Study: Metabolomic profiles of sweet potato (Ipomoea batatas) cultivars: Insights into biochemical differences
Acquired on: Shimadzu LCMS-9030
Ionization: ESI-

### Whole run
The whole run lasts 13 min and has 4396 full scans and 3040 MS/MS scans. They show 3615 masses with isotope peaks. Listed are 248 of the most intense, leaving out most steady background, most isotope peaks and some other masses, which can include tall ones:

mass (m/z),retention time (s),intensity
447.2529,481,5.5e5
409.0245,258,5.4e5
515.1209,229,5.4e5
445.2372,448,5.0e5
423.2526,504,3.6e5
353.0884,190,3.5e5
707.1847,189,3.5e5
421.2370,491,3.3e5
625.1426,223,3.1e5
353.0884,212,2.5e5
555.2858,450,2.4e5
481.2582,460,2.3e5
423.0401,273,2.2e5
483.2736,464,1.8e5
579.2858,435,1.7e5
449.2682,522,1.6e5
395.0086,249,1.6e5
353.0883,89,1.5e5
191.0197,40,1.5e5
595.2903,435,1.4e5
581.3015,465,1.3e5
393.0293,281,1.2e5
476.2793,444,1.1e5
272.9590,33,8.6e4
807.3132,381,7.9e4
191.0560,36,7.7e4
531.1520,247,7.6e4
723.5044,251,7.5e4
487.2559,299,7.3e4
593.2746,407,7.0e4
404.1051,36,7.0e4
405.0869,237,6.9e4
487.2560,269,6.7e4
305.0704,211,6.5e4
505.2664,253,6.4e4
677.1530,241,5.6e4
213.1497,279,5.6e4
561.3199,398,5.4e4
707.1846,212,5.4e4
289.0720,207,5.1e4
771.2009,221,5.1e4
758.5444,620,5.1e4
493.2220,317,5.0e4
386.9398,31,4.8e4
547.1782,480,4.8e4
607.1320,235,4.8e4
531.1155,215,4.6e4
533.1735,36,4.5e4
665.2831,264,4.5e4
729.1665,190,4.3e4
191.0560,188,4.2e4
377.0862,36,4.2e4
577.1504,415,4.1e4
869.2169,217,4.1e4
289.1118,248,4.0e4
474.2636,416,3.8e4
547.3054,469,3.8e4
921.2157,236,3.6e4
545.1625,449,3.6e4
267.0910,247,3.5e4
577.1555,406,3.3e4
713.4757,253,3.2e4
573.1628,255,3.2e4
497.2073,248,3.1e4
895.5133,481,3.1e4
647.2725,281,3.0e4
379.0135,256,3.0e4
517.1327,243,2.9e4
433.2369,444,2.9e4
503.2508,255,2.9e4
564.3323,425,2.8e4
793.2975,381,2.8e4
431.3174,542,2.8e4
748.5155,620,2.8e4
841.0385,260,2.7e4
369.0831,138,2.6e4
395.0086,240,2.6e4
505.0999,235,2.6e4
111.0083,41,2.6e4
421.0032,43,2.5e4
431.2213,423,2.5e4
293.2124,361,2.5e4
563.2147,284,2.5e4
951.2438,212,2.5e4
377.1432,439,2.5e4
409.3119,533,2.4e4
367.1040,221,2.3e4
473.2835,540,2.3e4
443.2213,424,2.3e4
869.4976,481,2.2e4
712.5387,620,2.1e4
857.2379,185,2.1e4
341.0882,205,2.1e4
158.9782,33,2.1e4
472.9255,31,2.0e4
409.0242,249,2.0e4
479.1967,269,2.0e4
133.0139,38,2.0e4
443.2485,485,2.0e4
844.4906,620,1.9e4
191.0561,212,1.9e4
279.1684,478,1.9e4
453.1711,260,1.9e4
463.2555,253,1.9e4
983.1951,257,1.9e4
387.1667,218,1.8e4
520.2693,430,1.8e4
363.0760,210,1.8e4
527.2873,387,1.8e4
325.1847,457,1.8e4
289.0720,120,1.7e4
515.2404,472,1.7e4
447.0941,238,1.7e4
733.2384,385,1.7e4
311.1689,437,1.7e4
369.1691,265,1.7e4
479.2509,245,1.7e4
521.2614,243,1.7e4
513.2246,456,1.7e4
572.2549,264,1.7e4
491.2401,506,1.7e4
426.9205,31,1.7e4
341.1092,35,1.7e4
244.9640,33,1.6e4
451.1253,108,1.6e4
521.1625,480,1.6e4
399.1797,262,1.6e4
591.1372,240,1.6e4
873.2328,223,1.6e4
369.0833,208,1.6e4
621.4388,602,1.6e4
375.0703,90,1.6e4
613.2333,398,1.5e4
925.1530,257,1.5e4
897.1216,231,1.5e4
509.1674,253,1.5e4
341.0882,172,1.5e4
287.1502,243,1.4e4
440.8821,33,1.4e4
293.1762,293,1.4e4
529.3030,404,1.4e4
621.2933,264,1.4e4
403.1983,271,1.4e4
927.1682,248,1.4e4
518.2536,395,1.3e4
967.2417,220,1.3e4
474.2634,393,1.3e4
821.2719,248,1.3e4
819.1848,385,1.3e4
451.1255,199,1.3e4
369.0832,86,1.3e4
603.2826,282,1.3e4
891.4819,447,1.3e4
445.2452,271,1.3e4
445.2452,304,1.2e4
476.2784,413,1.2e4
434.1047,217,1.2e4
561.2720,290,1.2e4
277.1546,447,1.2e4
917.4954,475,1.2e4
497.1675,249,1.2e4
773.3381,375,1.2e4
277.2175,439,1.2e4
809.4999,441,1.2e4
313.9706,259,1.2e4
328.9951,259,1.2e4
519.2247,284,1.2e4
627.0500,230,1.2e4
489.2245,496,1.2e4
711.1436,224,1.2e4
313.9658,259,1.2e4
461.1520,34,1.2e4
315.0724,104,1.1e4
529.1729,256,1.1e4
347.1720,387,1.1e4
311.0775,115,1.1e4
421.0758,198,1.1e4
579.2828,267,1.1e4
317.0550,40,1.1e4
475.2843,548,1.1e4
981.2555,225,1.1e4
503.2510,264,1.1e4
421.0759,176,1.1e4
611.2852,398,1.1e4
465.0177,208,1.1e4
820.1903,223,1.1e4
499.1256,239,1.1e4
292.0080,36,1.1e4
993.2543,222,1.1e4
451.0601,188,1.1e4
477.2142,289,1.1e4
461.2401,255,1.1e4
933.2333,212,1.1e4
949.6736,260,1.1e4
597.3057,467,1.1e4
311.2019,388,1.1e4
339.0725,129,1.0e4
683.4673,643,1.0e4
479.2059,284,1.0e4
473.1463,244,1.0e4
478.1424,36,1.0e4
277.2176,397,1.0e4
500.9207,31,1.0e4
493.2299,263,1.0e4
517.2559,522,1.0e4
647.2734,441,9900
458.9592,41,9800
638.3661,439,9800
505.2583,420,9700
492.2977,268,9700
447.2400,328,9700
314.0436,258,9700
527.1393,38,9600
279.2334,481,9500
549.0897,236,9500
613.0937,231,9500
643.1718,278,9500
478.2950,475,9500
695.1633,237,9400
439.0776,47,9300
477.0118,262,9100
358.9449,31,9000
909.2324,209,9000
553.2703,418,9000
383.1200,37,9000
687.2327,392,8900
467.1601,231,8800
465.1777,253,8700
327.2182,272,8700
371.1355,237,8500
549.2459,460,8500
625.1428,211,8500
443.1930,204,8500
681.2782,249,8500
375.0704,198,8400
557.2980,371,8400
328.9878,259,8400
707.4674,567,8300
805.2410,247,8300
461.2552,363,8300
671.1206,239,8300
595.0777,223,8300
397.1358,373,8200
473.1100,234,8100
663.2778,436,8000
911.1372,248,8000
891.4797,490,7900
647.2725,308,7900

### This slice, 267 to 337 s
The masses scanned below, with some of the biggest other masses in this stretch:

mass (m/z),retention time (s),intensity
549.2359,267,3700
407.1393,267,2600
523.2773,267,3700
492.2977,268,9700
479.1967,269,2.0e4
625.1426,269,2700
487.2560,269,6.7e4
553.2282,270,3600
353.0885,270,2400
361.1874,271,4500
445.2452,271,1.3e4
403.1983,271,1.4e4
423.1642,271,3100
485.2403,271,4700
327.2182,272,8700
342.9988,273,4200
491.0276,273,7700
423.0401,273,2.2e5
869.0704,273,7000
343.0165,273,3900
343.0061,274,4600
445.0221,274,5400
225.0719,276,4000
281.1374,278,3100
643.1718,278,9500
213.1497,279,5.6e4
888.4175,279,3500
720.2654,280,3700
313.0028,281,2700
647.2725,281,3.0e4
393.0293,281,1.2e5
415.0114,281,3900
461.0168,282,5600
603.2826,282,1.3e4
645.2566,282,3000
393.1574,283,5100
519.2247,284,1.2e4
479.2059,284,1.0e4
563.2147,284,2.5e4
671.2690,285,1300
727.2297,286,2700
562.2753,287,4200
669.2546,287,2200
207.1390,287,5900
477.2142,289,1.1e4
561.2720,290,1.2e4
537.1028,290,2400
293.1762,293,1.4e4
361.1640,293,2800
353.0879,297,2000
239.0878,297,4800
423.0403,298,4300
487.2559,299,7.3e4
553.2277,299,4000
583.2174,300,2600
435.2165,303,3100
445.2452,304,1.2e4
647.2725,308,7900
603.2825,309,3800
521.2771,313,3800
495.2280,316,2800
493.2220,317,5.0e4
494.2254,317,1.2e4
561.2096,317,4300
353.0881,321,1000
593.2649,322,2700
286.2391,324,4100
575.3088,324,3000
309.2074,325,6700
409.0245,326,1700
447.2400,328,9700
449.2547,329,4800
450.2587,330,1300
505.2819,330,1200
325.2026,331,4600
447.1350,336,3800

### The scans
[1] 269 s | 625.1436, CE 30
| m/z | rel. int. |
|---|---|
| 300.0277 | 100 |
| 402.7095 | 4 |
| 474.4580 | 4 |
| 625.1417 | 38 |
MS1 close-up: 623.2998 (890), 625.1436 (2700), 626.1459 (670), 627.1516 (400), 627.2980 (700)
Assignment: Likely O=c1c(OC2OC(CO)C(OC3OC(CO)C(O)C(O)C3O)C(O)C2O)c(-c2ccc(O)c(O)c2)oc2cc(O)cc(O)c12 or a close isomer (C27H30O17, [M-H]-). (p = 0.75). Likely class: Flavonoids.
Peaks: 300.0277 C15H8O7-• | 625.1417 C27H29O17- precursor
Candidates for C27H30O17 [M-H]-, with the chance of each: O=c1c(OC2OC(CO)C(OC3OC(CO)C(O)C(O)C3O)C(O)C2O)c(-c2ccc(O)c(O)c2)oc2cc(O)cc(O)c12 (0.07) | Quercetin 3-O-sophoroside, O=c1c(OC2OC(CO)C(O)C(O)C2OC2OC(CO)C(O)C(O)C2O)c(-c2ccc(O)c(O)c2)oc2cc(O)cc(O)c12 (0.04) | something else (0.89)

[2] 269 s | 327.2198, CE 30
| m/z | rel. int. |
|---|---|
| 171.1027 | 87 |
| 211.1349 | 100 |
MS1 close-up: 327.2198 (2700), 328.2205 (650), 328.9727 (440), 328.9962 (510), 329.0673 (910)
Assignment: The ion is C18H31O5-. A better scan would help confirm this.

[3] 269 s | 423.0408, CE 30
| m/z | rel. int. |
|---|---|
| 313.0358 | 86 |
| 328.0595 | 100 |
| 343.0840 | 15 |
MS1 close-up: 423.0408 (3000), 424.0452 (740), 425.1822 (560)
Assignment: Ion C18H15O10S-, likely [M-H]- of C18H16O10S; structure open. (p = 0.98). Likely class: Flavonoids.
Peaks: 313.0358 C16H9O7- | 328.0595 C17H12O7-•
Candidates for C18H16O10S [M-H]-, with the chance of each: Mikanin 3-O-sulfate, COc1ccc(-c2oc3cc(OC)c(OC)c(O)c3c(=O)c2OS(=O)(=O)O)cc1 (0.06) | Quercetin 7,3',4'-trimethyl ether 3-sulfate, COc1cc(O)c2c(=O)c(OS(=O)(=O)O)c(-c3ccc(OC)c(OC)c3)oc2c1 (0.04) | COc1ccc(-c2oc3cc(OS(=O)(=O)O)c(OC)c(O)c3c(=O)c2OC)cc1 (in silico) (0.04) | something else (0.86)

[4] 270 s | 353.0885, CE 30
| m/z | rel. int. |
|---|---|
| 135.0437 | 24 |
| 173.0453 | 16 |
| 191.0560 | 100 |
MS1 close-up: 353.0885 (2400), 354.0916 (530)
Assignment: Likely Chlorogenic Acid, O=C(C=Cc1ccc(O)c(O)c1)OC1CC(O)(C(=O)O)CC(O)C1O (C16H18O9, [M-H]-). (p = 0.87). Likely class: Organooxygen compounds.
Peaks: 173.0453 C7H9O5- | 191.0560 C7H11O6- quinate
Candidates for C16H18O9 [M-H]-, with the chance of each: Chlorogenic Acid, O=C(C=Cc1ccc(O)c(O)c1)OC1CC(O)(C(=O)O)CC(O)C1O (0.87) | something else (0.13)

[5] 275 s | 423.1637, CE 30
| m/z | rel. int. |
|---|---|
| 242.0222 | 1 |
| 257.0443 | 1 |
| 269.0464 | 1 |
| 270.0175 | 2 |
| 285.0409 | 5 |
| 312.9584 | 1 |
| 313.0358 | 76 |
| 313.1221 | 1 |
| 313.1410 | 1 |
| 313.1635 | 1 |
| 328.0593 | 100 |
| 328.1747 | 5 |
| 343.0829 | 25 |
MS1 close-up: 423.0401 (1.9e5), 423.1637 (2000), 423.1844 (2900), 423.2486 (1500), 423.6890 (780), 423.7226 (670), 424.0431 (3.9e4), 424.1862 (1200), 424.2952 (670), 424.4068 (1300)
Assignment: Best ion formula, uncertain: C16H27N2O11-. This ion alone may not settle the call. Much of the strong signal is not assigned to this ion. The spectrum may be mixed.

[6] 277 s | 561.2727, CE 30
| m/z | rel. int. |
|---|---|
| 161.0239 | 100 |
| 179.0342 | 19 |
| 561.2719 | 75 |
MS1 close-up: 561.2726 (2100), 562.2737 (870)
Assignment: Ion C30H41O10-, likely [M-H]- of C30H42O10; structure open. (p = 0.92). Likely class: Prenol lipids.
Peaks: 161.0239 C9H5O3- | 179.0342 C9H7O4- | 561.2719 C30H41O10- precursor

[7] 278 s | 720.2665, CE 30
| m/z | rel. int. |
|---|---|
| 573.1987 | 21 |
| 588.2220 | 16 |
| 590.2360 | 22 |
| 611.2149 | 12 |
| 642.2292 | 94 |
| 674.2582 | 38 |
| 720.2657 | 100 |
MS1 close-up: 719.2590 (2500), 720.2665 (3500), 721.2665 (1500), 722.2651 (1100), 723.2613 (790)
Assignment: Tentative formulas, best first: C38H42NO13- 0.56. Under C38H42NO13-: fragments: 674.2582 C37H40NO11-, 611.2149 C32H35O12-, 588.2220 C33H34NO9-, 573.1987 C29H33O12-. Precursor loses CH2O2 to 674.2582, C5H8O4 to 588.2220.

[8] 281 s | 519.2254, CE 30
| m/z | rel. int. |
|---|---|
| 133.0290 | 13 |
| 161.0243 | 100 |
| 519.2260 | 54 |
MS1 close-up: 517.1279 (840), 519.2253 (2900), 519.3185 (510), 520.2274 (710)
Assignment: Best ion formula, uncertain: C27H35O10-. A better scan would help confirm this. (p = 0.71).
Peaks: 133.0290 C8H5O2- | 161.0243 C9H5O3- | 519.2260 C27H35O10- precursor

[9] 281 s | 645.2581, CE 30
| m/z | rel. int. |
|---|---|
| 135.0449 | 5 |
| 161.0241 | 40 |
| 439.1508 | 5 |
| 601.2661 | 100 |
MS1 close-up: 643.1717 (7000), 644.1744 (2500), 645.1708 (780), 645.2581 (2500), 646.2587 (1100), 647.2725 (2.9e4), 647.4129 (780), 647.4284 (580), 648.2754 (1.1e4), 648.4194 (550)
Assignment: Best ion formula, uncertain: C33H41O13-. (p = 0.67).
Peaks: 135.0449 C8H7O2- | 161.0241 C9H5O3- | 601.2661 C32H41O11-

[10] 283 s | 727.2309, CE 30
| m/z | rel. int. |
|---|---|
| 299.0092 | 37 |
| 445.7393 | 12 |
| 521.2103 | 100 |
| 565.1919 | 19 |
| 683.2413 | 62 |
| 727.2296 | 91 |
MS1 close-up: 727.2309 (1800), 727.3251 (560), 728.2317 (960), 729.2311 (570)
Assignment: Tentative formulas, best first: C29H43O21- 0.70. The first would be C29H44O21 as [M-H]-. Under C29H43O21-: assigned product ions: 683.2413 C28H43O19-, 565.1919 C27H33O13-, 521.2103 C19H37O16-. Precursor loses CO2 to 683.2413.

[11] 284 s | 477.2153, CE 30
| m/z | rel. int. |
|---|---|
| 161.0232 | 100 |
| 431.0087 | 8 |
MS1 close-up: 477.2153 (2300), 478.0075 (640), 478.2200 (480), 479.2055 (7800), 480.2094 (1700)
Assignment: The ion is C25H33O9-. A better scan would help confirm this.

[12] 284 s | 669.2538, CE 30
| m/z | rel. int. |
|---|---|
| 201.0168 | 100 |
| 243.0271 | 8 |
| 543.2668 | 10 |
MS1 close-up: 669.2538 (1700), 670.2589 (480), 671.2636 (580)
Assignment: Best ion formula, uncertain: C33H42NaO13-. This ion alone may not settle the call. (p = 0.79).
Peaks: 201.0168 C9H6NaO4- | 243.0271 C11H8NaO5-

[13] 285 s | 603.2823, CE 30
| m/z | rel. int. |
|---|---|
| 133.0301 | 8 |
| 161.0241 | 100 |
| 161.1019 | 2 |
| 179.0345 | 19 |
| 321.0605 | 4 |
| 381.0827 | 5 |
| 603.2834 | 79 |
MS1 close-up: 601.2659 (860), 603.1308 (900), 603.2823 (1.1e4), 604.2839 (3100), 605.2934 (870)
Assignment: Best ion formula, uncertain: C32H43O11-. (p = 0.68).
Peaks: 133.0301 C8H5O2- | 161.0241 C9H5O3- | 179.0345 C9H7O4- | 381.0827 C17H17O10- | 603.2834 C32H43O11- precursor

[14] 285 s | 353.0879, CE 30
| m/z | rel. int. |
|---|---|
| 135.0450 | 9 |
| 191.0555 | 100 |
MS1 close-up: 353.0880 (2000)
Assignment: [M-H]- of C16H18O9: Chlorogenic Acid, O=C(C=Cc1ccc(O)c(O)c1)OC1CC(O)(C(=O)O)CC(O)C1O, or an isomer much like it. (p = 0.94).
Peaks: 135.0450 C8H7O2- | 191.0555 C7H11O6-
Candidates for C16H18O9 [M-H]-, with the chance of each: Chlorogenic Acid, O=C(C=Cc1ccc(O)c(O)c1)OC1CC(O)(C(=O)O)CC(O)C1O (0.39) | Cryptochlorogenic acid, O=C(C=Cc1ccc(O)c(O)c1)OC1C(O)CC(O)(C(=O)O)CC1O (0.07) | 1-Caffeoylquinic acid, O=C(C=Cc1ccc(O)c(O)c1)OC1(C(=O)O)CC(O)C(O)C(O)C1 (0.04) | something else (0.50)

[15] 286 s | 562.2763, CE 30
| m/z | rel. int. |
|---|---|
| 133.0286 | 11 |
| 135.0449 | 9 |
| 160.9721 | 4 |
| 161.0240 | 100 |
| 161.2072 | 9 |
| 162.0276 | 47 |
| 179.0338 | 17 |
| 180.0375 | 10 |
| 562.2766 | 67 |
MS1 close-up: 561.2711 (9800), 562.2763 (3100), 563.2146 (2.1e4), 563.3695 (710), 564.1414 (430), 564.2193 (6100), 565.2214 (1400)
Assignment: Ion C30H41O10-, likely [M-H]- of C30H42O10; structure open. What was isolated is the M+1 isotope of that ion. (p = 0.86)

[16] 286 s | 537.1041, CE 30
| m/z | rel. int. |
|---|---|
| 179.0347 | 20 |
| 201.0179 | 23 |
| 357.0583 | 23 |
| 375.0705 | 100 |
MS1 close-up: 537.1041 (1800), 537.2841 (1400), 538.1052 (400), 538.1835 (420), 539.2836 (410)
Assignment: [M+Na-2H]- of C25H24O12; best candidate, uncertain: 3,4-di-O-caffeoylquinic acid, O=C(C=Cc1ccc(O)c(O)c1)OC1CC(O)(C(=O)O)CC(O)C1OC(=O)C=Cc1ccc(O)c(O)c1. This ion alone may not settle the call. (p = 0.68).
Peaks: 179.0347 C9H7O4- | 357.0583 C16H14NaO8-

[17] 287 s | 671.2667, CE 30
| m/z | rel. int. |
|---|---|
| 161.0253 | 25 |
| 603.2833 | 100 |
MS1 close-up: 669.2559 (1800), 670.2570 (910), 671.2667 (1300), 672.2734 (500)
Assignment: Best ion formula, uncertain: C33H44NaO13-. This ion alone may not settle the call. (p = 0.55).
Peaks: 161.0253 C9H5O3- | 603.2833 C32H43O11-

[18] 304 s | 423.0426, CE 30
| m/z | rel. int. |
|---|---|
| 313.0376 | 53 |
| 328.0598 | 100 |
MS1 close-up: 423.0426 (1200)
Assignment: Ion C18H15O10S-, likely [M-H]- of C18H16O10S; structure open. (p = 0.98). Likely class: Flavonoids.
Peaks: 328.0598 C17H12O7-•
Candidates for C18H16O10S [M-H]-, with the chance of each: Mikanin 3-O-sulfate, COc1ccc(-c2oc3cc(OC)c(OC)c(O)c3c(=O)c2OS(=O)(=O)O)cc1 (0.06) | Quercetin 7,3',4'-trimethyl ether 3-sulfate, COc1cc(O)c2c(=O)c(OS(=O)(=O)O)c(-c3ccc(OC)c(OC)c3)oc2c1 (0.04) | COc1ccc(-c2oc3cc(OS(=O)(=O)O)c(OC)c(O)c3c(=O)c2OC)cc1 (in silico) (0.04) | something else (0.86)

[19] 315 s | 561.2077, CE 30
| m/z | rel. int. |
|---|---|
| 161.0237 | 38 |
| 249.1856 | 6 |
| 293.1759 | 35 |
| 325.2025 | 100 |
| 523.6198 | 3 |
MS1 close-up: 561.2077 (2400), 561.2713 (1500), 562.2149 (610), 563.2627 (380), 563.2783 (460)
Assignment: Tentative formulas, best first: C20H38N2O14P- 0.20.

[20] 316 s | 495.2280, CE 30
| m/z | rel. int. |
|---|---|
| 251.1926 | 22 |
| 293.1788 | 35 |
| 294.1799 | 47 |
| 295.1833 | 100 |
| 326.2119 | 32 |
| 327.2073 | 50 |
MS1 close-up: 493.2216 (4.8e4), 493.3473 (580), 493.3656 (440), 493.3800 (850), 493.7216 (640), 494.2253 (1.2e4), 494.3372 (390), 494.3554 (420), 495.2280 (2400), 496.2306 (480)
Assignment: Tentative formulas, best first: C24H36N2O7P- 0.12.

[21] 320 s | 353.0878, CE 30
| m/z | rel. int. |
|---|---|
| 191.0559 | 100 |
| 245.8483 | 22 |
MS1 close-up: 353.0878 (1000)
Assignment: [M-H]- of C16H18O9; best candidate, uncertain: Chlorogenic Acid, O=C(C=Cc1ccc(O)c(O)c1)OC1CC(O)(C(=O)O)CC(O)C1O. A better scan would help confirm this. (p = 0.69).
Peaks: 191.0559 C7H11O6-
Candidates for C16H18O9 [M-H]-, with the chance of each: Chlorogenic Acid, O=C(C=Cc1ccc(O)c(O)c1)OC1CC(O)(C(=O)O)CC(O)C1O (0.69) | 1-Caffeoylquinic acid, O=C(C=Cc1ccc(O)c(O)c1)OC1(C(=O)O)CC(O)C(O)C(O)C1 (0.09) | Cryptochlorogenic acid, O=C(C=Cc1ccc(O)c(O)c1)OC1C(O)CC(O)(C(=O)O)CC1O (0.08) | something else (0.14)

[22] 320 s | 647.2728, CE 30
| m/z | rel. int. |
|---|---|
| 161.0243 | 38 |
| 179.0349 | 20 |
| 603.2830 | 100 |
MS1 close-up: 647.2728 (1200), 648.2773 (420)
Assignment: Ion C33H43O13-, likely [M-H]- of C33H44O13; structure open. (p = 0.97).
Peaks: 161.0243 C9H5O3- | 179.0349 C9H7O4- | 603.2830 C32H43O11-

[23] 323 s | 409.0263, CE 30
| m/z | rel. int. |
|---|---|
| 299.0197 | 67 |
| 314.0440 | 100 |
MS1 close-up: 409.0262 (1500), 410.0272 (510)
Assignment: Ion C17H13O10S-, likely [M-H]- of C17H14O10S; structure open. (p = 0.99). Likely class: Flavonoids.
Peaks: 314.0440 C16H10O7-•

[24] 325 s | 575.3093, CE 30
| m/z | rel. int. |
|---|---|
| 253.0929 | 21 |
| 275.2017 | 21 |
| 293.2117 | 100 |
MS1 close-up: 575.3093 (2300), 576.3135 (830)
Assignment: The ion is C28H47O12-. (p = 0.99). Likely class: Fatty Acyls.
Peaks: 253.0929 C9H17O8- | 275.2017 C18H27O2- | 293.2117 C18H29O3-

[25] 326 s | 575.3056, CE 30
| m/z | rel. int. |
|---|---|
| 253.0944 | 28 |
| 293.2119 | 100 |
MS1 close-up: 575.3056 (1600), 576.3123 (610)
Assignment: The ion is C28H47O12-. (p = 0.99). Likely class: Fatty Acyls.
Peaks: 293.2119 C18H29O3-

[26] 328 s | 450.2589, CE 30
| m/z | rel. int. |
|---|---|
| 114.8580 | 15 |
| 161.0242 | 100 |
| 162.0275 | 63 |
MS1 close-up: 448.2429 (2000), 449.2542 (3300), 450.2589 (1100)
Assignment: Ion C25H37O7-, likely [M-H]- of C25H38O7; structure open. What was isolated is the M+1 isotope of that ion. (p = 0.75)

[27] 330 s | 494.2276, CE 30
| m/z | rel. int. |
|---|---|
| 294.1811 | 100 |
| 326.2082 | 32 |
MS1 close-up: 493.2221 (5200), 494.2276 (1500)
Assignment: Best ion formula, uncertain: C25H31F3N3O4-. (p = 0.73)

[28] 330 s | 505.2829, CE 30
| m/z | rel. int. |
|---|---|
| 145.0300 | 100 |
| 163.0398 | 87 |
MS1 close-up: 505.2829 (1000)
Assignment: The ion is C28H41O8-. (p = 0.91).
Peaks: 145.0300 C9H5O2- | 163.0398 C9H7O3-

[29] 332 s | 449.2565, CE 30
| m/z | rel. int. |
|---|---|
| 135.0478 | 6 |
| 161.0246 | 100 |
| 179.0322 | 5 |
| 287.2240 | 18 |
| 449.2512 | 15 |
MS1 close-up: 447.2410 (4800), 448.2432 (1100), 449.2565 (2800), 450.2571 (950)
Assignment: Ion C25H37O7-, likely [M-H]- of C25H38O7; structure open. (p = 0.80).
Peaks: 161.0246 C9H5O3- | 449.2512 C25H37O7- precursor
Candidates for C25H38O7 [M-H]-, with the chance of each: O=C(O)CCCCCCCCC(CCCCCCO)OC(=O)C=Cc1ccc(O)c(O)c1 (in silico) (0.11) | something else (0.89)

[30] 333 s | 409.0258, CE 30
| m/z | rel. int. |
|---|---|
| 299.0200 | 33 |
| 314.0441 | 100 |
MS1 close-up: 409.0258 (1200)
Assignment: Ion C17H13O10S-, likely [M-H]- of C17H14O10S; structure open. (p = 0.99). Likely class: Flavonoids.
Peaks: 314.0441 C16H10O7-•

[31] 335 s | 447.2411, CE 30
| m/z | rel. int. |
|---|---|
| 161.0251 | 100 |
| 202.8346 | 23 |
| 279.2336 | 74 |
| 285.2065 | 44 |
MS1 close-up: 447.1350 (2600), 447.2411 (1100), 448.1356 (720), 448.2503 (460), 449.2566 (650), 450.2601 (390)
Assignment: The ion is C25H35O7-. A better scan would help confirm this. (p = 0.94) The spectrum may be mixed.
Peaks: 161.0251 C9H5O3- | 279.2336 C18H31O2- | 285.2065 C16H29O4-

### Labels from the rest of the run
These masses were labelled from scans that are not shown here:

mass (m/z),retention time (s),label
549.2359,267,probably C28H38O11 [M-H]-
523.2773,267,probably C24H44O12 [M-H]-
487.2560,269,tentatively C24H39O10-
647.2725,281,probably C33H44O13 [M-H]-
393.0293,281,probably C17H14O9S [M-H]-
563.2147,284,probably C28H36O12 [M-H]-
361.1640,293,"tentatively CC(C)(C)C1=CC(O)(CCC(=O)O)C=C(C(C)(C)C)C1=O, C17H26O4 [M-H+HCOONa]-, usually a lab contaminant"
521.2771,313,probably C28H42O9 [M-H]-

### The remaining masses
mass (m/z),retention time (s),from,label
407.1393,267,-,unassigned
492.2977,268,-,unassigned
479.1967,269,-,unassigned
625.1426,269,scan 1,"likely O=c1c(OC2OC(CO)C(OC3OC(CO)C(O)C(O)C3O)C(O)C2O)c(-c2ccc(O)c(O)c2)oc2cc(O)cc(O)c12 or an isomer, C27H30O17 [M-H]-"
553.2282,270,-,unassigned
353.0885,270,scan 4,"likely Chlorogenic Acid, C16H18O9 [M-H]-"
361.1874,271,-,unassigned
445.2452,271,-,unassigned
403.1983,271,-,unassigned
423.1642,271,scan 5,tentatively C16H27N2O11- (the spectrum may be mixed)
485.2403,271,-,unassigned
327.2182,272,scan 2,probably C18H31O5-
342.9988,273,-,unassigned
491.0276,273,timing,probably [M-H+HCOONa]- of the molecule that gives 423.0401 (C18H16O10S)
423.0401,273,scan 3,probably C18H16O10S [M-H]-
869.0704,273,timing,probably [2M+Na-2H]- of the molecule that gives 423.0401 (C18H16O10S)
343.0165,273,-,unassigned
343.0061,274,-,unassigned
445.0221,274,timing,probably [M+Na-2H]- of the molecule that gives 423.0401 (C18H16O10S)
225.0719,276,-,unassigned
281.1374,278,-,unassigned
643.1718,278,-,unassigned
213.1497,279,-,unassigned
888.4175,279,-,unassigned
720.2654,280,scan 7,unassigned
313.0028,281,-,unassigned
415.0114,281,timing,probably [M+Na-2H]- of the molecule that gives 393.0293 (C17H14O9S)
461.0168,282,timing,probably [M-H+HCOONa]- of the molecule that gives 393.0293 (C17H14O9S)
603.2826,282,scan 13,tentatively C32H43O11-
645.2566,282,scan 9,tentatively C33H41O13-
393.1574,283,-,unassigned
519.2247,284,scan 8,tentatively C27H35O10-
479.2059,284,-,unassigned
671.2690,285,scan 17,tentatively C33H44NaO13-
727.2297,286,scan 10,unassigned
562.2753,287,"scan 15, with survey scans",probably an isotope peak of 561.2720
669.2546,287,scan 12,tentatively C33H42NaO13-
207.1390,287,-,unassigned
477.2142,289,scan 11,probably C25H33O9-
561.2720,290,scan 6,probably C30H42O10 [M-H]-
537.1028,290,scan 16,"tentatively 3,4-di-O-caffeoylquinic acid, C25H24O12 [M+Na-2H]-"
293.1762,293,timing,"probably [M-H]- of the molecule that gives 361.1640 (tentatively CC(C)(C)C1=CC(O)(CCC(=O)O)C=C(C(C)(C)C)C1=O), usually a lab contaminant"
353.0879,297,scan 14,"Chlorogenic Acid or an isomer, C16H18O9 [M-H]-"
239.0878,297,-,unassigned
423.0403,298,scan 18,probably C18H16O10S [M-H]-
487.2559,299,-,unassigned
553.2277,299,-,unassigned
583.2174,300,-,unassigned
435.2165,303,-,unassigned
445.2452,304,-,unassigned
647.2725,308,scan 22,probably C33H44O13 [M-H]-
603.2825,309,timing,probably an in-source fragment of the molecule that gives 647.2725 (C33H44O13)
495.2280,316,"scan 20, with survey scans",probably an isotope peak of 493.2220
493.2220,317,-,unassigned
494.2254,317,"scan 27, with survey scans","probably an isotope peak of 493.2220, and not the ion that its scan alone suggests"
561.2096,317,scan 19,unassigned
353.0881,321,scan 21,"tentatively Chlorogenic Acid, C16H18O9 [M-H]-"
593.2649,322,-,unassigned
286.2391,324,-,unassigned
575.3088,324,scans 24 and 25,C28H47O12-
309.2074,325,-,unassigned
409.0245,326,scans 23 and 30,probably C17H14O10S [M-H]-
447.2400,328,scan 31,probably C25H35O7- (the spectrum may be mixed)
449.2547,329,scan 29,probably C25H38O7 [M-H]-
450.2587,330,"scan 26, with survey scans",probably an isotope peak of 449.2547
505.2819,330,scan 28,C28H41O8-
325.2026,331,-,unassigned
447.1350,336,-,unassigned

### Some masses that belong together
- At 273 s, 4 masses probably come from one molecule, C18H16O10S: 423.0401 [M-H]-, 445.0221 [M+Na-2H]-, 491.0276 [M-H+HCOONa]- and 869.0704 [2M+Na-2H]-.
- At 281 s, 3 masses probably come from one molecule, C17H14O9S: 393.0293 [M-H]-, 415.0114 [M+Na-2H]- and 461.0168 [M-H+HCOONa]-.
- At 293 s, 2 masses probably come from one molecule, tentatively CC(C)(C)C1=CC(O)(CCC(=O)O)C=C(C(C)(C)C)C1=O (C17H26O4), usually a lab contaminant: 361.1640 [M-H+HCOONa]- and 293.1762 [M-H]-.
- At 308 s, 2 masses probably come from one molecule, C33H44O13: 647.2725 [M-H]- and 603.2825 fragment.